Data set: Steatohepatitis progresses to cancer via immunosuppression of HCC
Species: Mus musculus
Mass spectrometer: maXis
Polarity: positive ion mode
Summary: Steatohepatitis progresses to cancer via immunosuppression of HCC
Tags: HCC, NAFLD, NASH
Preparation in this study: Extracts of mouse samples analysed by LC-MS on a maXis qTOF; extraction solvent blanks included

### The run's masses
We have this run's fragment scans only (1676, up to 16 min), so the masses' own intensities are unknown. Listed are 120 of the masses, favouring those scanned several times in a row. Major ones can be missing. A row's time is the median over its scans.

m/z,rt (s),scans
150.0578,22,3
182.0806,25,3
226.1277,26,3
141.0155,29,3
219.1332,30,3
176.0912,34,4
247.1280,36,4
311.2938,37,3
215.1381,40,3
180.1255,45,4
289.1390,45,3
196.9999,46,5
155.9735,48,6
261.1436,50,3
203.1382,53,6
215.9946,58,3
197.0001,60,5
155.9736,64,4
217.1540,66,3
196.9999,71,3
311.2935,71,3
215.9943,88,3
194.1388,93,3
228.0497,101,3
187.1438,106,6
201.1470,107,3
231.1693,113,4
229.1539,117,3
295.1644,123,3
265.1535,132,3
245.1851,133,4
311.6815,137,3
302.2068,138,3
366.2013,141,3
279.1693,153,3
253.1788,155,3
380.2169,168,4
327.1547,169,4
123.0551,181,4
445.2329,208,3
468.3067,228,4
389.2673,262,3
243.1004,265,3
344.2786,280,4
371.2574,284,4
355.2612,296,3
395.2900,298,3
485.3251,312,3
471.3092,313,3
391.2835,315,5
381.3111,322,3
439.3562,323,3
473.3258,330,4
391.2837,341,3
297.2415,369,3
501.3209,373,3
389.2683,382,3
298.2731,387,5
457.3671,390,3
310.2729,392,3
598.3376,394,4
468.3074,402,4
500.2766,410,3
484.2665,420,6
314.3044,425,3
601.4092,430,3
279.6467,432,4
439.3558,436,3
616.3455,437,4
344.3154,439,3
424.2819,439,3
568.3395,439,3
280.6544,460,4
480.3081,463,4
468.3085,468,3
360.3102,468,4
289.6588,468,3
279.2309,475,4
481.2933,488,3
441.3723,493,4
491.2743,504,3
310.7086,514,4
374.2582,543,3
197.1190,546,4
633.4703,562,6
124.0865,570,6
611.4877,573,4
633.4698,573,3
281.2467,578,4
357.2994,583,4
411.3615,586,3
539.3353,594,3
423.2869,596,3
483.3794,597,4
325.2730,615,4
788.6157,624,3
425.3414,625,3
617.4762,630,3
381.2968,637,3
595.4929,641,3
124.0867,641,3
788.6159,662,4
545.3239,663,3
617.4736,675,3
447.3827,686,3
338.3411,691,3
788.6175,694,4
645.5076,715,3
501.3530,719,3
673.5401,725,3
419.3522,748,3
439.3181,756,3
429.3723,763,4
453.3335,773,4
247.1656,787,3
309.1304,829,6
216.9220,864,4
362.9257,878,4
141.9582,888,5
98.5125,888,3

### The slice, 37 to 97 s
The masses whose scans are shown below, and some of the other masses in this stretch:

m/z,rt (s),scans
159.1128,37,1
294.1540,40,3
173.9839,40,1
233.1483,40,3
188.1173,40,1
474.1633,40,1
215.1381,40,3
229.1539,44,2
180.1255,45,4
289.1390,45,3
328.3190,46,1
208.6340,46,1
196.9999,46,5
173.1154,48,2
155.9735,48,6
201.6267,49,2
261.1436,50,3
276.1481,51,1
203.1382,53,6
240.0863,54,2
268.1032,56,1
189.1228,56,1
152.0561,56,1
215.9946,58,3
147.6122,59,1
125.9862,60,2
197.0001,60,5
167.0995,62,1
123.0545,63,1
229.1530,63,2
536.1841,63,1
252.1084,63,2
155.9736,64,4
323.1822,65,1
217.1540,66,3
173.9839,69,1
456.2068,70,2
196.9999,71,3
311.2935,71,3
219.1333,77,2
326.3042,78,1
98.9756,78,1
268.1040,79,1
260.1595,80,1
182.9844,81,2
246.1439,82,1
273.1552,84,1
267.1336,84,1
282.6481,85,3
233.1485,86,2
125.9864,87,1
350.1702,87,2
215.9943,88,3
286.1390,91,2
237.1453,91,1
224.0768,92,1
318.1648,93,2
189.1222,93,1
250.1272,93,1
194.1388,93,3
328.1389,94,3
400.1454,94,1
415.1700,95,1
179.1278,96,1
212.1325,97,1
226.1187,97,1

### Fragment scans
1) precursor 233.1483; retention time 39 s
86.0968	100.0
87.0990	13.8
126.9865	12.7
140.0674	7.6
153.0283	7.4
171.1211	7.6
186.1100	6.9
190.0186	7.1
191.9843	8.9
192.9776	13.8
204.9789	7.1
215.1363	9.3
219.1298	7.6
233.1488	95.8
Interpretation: Tentative composition C10H21N2O4+. Class: Carboxylic acids and derivatives.

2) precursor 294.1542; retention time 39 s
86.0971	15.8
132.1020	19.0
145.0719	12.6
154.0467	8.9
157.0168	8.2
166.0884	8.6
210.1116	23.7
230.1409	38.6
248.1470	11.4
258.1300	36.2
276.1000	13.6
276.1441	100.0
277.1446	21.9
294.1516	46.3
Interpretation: Neutral losses: H2O to 276.1441, C6H10O5 to 132.1020. Fragments: 276.1441 C12H22NO6+, 210.1116 C11H16NO3+, 132.1020 C6H14NO2+, 86.0971 C5H12N+. Likely formula C12H23NO7 ([M+H]+, ion C12H24NO7+).

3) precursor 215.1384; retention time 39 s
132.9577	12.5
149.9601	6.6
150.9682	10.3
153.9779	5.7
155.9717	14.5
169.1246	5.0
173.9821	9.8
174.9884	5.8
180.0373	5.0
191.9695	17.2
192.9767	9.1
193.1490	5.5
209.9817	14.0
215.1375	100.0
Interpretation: Tentative composition C10H19N2O3+. This scan alone may not settle the call.

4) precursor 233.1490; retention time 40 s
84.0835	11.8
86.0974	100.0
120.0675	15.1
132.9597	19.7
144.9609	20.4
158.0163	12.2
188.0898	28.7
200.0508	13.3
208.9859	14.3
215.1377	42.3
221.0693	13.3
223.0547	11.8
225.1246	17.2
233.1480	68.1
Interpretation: Neutral losses: H2O to 215.1377. Likely formula C10H20N2O4 ([M+H]+, ion C10H21N2O4+).

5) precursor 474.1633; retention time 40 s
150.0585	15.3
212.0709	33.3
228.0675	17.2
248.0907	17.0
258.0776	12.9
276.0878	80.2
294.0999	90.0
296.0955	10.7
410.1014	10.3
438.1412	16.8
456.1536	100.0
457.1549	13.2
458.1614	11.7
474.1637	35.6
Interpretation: C19H21FN9O5+ fits the precursor's mass; [M+H]+ of C19H20FN9O5. Structure not assigned.

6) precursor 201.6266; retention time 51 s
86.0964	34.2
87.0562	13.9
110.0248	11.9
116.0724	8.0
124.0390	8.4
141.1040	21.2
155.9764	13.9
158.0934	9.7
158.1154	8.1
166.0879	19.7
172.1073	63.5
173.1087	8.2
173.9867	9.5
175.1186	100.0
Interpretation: No confident formula. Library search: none.

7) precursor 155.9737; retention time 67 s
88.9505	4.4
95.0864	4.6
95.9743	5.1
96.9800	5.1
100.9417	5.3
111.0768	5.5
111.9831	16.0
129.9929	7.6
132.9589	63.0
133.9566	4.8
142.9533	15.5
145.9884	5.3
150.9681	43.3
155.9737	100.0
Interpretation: Likely inorganic or metal-containing ion.

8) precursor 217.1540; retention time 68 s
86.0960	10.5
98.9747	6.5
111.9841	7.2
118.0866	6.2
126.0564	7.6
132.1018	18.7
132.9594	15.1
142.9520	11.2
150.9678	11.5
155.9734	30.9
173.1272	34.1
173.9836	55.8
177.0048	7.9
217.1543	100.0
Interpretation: Ion formula C10H21N2O3+; adduct and structure open. This scan alone may not settle the call.

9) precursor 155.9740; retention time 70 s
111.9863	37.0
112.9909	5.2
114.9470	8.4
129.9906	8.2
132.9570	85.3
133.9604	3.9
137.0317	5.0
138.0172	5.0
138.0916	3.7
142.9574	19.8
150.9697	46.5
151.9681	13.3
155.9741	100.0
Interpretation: Likely inorganic or metal-containing ion.

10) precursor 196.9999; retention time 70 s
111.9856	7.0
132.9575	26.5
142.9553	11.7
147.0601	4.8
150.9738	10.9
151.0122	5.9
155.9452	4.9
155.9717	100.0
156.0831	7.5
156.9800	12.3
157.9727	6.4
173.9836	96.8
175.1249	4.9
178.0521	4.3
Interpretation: Likely inorganic or metal-containing ion.

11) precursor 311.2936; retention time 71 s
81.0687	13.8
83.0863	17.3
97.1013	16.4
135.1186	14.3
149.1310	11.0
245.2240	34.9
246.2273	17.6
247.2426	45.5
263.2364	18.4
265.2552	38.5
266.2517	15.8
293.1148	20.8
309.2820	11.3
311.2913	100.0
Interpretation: Low-mass fragments fit 97.1013 C7H13+, 83.0863 C6H11+. No confident formula. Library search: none.

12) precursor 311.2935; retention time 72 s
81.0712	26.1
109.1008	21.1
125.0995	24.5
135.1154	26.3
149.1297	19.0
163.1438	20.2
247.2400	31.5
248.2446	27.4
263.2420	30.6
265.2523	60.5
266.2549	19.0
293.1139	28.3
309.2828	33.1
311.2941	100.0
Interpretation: Neutral losses: C2H6O to 265.2523. Ion formula C20H39O2+; adduct and structure open. This scan alone may not settle the call.

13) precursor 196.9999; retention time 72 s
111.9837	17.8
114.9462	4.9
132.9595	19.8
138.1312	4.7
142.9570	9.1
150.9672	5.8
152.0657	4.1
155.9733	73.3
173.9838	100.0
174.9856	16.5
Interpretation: Likely inorganic or metal-containing ion.

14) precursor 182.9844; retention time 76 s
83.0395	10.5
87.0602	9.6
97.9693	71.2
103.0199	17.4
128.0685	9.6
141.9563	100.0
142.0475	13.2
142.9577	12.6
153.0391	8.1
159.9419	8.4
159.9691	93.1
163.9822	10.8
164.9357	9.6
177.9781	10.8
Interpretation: Likely iron adduct ion: FeC5H7N2O2+.

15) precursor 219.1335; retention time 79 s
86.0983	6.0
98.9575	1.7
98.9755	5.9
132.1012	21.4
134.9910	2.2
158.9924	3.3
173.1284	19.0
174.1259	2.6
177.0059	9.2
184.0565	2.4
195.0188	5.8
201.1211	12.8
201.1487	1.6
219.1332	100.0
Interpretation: Neutral losses: CH2O2 to 173.1284. Fragment formulas: 173.1284 C8H17N2O2+, 132.1012 C6H14NO2+. Tentatively Serylleucine, CC(C)CC(NC(=O)C(N)CO)C(=O)O or a related isomer (C9H18N2O4, [M+H]+).

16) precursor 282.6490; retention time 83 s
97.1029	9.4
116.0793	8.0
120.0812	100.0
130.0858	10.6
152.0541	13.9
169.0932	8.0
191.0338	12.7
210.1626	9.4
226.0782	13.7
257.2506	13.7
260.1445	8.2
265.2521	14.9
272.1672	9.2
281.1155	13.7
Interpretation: No confident formula. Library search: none.

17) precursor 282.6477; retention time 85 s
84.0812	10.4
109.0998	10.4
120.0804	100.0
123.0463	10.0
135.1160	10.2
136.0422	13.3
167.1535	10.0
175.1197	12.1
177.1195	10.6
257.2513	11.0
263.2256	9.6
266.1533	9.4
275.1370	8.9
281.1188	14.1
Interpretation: No confident formula. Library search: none.

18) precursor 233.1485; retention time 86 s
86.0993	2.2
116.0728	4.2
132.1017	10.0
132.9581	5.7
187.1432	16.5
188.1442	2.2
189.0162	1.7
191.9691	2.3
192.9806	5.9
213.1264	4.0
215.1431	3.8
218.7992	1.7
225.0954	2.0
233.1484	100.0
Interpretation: Neutral losses: CH2O2 to 187.1432. Peaks explained: 187.1432 C9H19N2O2+, 132.1017 C6H14NO2+. Likely formula C10H20N2O4 ([M+H]+, ion C10H21N2O4+).

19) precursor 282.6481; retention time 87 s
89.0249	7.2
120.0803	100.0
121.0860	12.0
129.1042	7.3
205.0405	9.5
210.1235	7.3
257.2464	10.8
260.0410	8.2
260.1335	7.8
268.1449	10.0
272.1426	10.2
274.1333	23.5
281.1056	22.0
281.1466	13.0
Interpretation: No confident formula. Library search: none.

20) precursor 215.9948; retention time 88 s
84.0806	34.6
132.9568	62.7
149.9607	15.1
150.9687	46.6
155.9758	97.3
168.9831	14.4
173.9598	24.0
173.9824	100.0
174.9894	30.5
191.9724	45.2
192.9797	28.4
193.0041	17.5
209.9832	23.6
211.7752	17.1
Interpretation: Likely inorganic or metal-containing ion. This scan alone may not settle the call.

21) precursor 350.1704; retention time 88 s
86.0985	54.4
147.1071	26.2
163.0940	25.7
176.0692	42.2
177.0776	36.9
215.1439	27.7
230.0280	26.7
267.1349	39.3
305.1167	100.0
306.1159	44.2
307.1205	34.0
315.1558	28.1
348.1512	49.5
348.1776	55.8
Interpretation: No confident formula. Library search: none.

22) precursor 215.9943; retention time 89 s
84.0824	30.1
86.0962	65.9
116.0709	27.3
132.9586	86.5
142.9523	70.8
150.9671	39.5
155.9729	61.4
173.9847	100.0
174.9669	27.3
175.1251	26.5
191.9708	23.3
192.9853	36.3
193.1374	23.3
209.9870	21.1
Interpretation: Likely inorganic or metal-containing ion. This scan alone may not settle the call.

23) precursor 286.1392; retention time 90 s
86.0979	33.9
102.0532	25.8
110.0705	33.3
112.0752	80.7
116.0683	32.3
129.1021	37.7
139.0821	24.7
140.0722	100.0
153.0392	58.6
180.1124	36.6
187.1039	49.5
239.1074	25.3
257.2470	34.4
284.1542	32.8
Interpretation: Tentative composition C12H20N3O5+.

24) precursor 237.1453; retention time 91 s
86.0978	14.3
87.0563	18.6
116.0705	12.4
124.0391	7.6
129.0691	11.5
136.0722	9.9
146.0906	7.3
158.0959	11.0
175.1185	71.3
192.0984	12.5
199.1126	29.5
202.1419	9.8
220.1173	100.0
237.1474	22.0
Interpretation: Low-mass fragments fit 116.0705 C5H10NO2+. No confident formula. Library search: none.

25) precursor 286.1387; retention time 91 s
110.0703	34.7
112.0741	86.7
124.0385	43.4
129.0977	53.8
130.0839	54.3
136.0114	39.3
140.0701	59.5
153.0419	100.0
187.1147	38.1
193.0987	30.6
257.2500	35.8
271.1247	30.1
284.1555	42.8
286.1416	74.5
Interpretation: Low-mass fragments fit 110.0703 C5H8N3+. Often a marker: 110.0703 (histidine immonium); isomers are possible. No confident formula. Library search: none.

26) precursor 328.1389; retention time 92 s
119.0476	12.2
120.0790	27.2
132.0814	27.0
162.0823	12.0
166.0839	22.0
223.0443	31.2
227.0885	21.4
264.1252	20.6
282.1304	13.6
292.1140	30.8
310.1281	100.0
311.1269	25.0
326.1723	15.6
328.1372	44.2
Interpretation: Neutral losses: H2O to 310.1281. Likely formula C15H21NO7 ([M+H]+, ion C15H22NO7+).

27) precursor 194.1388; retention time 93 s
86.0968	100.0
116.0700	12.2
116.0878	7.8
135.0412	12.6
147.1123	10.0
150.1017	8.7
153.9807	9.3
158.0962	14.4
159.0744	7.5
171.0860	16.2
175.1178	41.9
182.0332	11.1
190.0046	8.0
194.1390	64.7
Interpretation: Low-mass fragments fit 150.1017 C8H12N3+, 86.0968 C5H12N+. Often a marker: 86.0968 (leucine or isoleucine immonium); isomers are possible. No confident formula. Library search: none.

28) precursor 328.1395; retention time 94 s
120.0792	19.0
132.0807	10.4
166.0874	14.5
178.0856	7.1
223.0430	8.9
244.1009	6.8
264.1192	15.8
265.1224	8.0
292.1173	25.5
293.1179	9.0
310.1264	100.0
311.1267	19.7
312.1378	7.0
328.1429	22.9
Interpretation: Neutral losses: 2 H2O to 292.1173, C6H10O5 to 166.0874. Likely formula C15H21NO7 ([M+H]+, ion C15H22NO7+).

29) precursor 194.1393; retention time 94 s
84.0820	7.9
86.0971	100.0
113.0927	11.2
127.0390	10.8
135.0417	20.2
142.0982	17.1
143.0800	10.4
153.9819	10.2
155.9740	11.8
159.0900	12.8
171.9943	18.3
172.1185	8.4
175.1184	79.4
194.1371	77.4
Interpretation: Low-mass fragments fit 86.0971 C5H12N+. Often a marker: 86.0971 (leucine or isoleucine immonium); isomers are possible. No confident formula. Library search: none.

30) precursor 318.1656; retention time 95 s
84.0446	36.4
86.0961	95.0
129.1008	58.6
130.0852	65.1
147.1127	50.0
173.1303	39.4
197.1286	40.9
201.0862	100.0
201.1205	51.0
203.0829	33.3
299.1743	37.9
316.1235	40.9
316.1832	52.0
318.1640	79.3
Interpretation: Ion formula C13H24N3O6+; adduct and structure open. This scan alone may not settle the call.

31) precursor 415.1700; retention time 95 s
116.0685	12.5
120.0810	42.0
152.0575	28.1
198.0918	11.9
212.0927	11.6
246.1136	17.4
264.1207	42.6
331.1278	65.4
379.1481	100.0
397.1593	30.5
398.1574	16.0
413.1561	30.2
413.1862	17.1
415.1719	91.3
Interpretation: Neutral losses: H2O to 397.1593, 2 H2O to 379.1481, C8H13NO5 to 212.0927. Fragments: 397.1593 C18H25N2O8+, 379.1481 C18H23N2O7+, 331.1278 C17H19N2O5+, 264.1207 C14H18NO4+, 198.0918 C13H12NO+, 120.0810 C8H10N+. Tentative composition C18H27N2O9+.

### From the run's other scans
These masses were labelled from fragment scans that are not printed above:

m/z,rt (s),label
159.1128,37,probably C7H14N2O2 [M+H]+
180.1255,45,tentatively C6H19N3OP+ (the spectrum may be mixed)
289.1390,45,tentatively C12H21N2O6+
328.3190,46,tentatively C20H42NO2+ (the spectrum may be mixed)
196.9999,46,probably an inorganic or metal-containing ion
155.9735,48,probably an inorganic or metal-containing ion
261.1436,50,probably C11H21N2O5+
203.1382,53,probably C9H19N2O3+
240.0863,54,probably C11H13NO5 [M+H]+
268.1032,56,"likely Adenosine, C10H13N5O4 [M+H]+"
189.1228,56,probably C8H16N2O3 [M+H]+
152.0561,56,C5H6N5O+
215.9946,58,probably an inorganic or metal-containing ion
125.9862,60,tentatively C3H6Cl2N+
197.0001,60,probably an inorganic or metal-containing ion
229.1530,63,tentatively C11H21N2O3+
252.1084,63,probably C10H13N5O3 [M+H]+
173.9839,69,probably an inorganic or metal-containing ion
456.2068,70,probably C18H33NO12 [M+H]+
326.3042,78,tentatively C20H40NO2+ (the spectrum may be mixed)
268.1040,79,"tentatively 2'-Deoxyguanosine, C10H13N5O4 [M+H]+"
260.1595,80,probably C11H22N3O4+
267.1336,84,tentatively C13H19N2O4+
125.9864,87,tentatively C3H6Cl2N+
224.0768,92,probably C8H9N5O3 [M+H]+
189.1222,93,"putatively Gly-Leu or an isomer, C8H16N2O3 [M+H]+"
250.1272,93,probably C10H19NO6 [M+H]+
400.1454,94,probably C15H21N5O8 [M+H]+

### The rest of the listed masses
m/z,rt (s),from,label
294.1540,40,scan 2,probably C12H23NO7 [M+H]+
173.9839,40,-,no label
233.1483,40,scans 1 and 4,probably C10H20N2O4 [M+H]+
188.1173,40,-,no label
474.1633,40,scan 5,probably C19H20FN9O5 [M+H]+
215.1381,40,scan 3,tentatively C10H19N2O3+
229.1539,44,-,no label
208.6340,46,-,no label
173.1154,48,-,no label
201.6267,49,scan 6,no label
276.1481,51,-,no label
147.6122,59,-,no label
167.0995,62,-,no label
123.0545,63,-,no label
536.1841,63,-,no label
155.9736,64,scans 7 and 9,probably an inorganic or metal-containing ion
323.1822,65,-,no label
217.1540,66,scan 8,probably C10H21N2O3+
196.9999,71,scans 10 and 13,probably an inorganic or metal-containing ion
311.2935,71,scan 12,probably C20H39O2+
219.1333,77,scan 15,"tentatively Serylleucine or an isomer, C9H18N2O4 [M+H]+"
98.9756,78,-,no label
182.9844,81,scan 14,probably an iron adduct ion
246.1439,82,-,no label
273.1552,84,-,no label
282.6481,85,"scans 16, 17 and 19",no label
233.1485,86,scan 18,probably C10H20N2O4 [M+H]+
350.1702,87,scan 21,no label
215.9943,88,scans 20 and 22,probably an inorganic or metal-containing ion
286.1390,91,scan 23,tentatively C12H20N3O5+
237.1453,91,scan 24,no label
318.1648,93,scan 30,probably C13H24N3O6+
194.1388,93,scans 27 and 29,no label
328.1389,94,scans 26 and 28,probably C15H21NO7 [M+H]+
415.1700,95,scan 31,tentatively C18H27N2O9+
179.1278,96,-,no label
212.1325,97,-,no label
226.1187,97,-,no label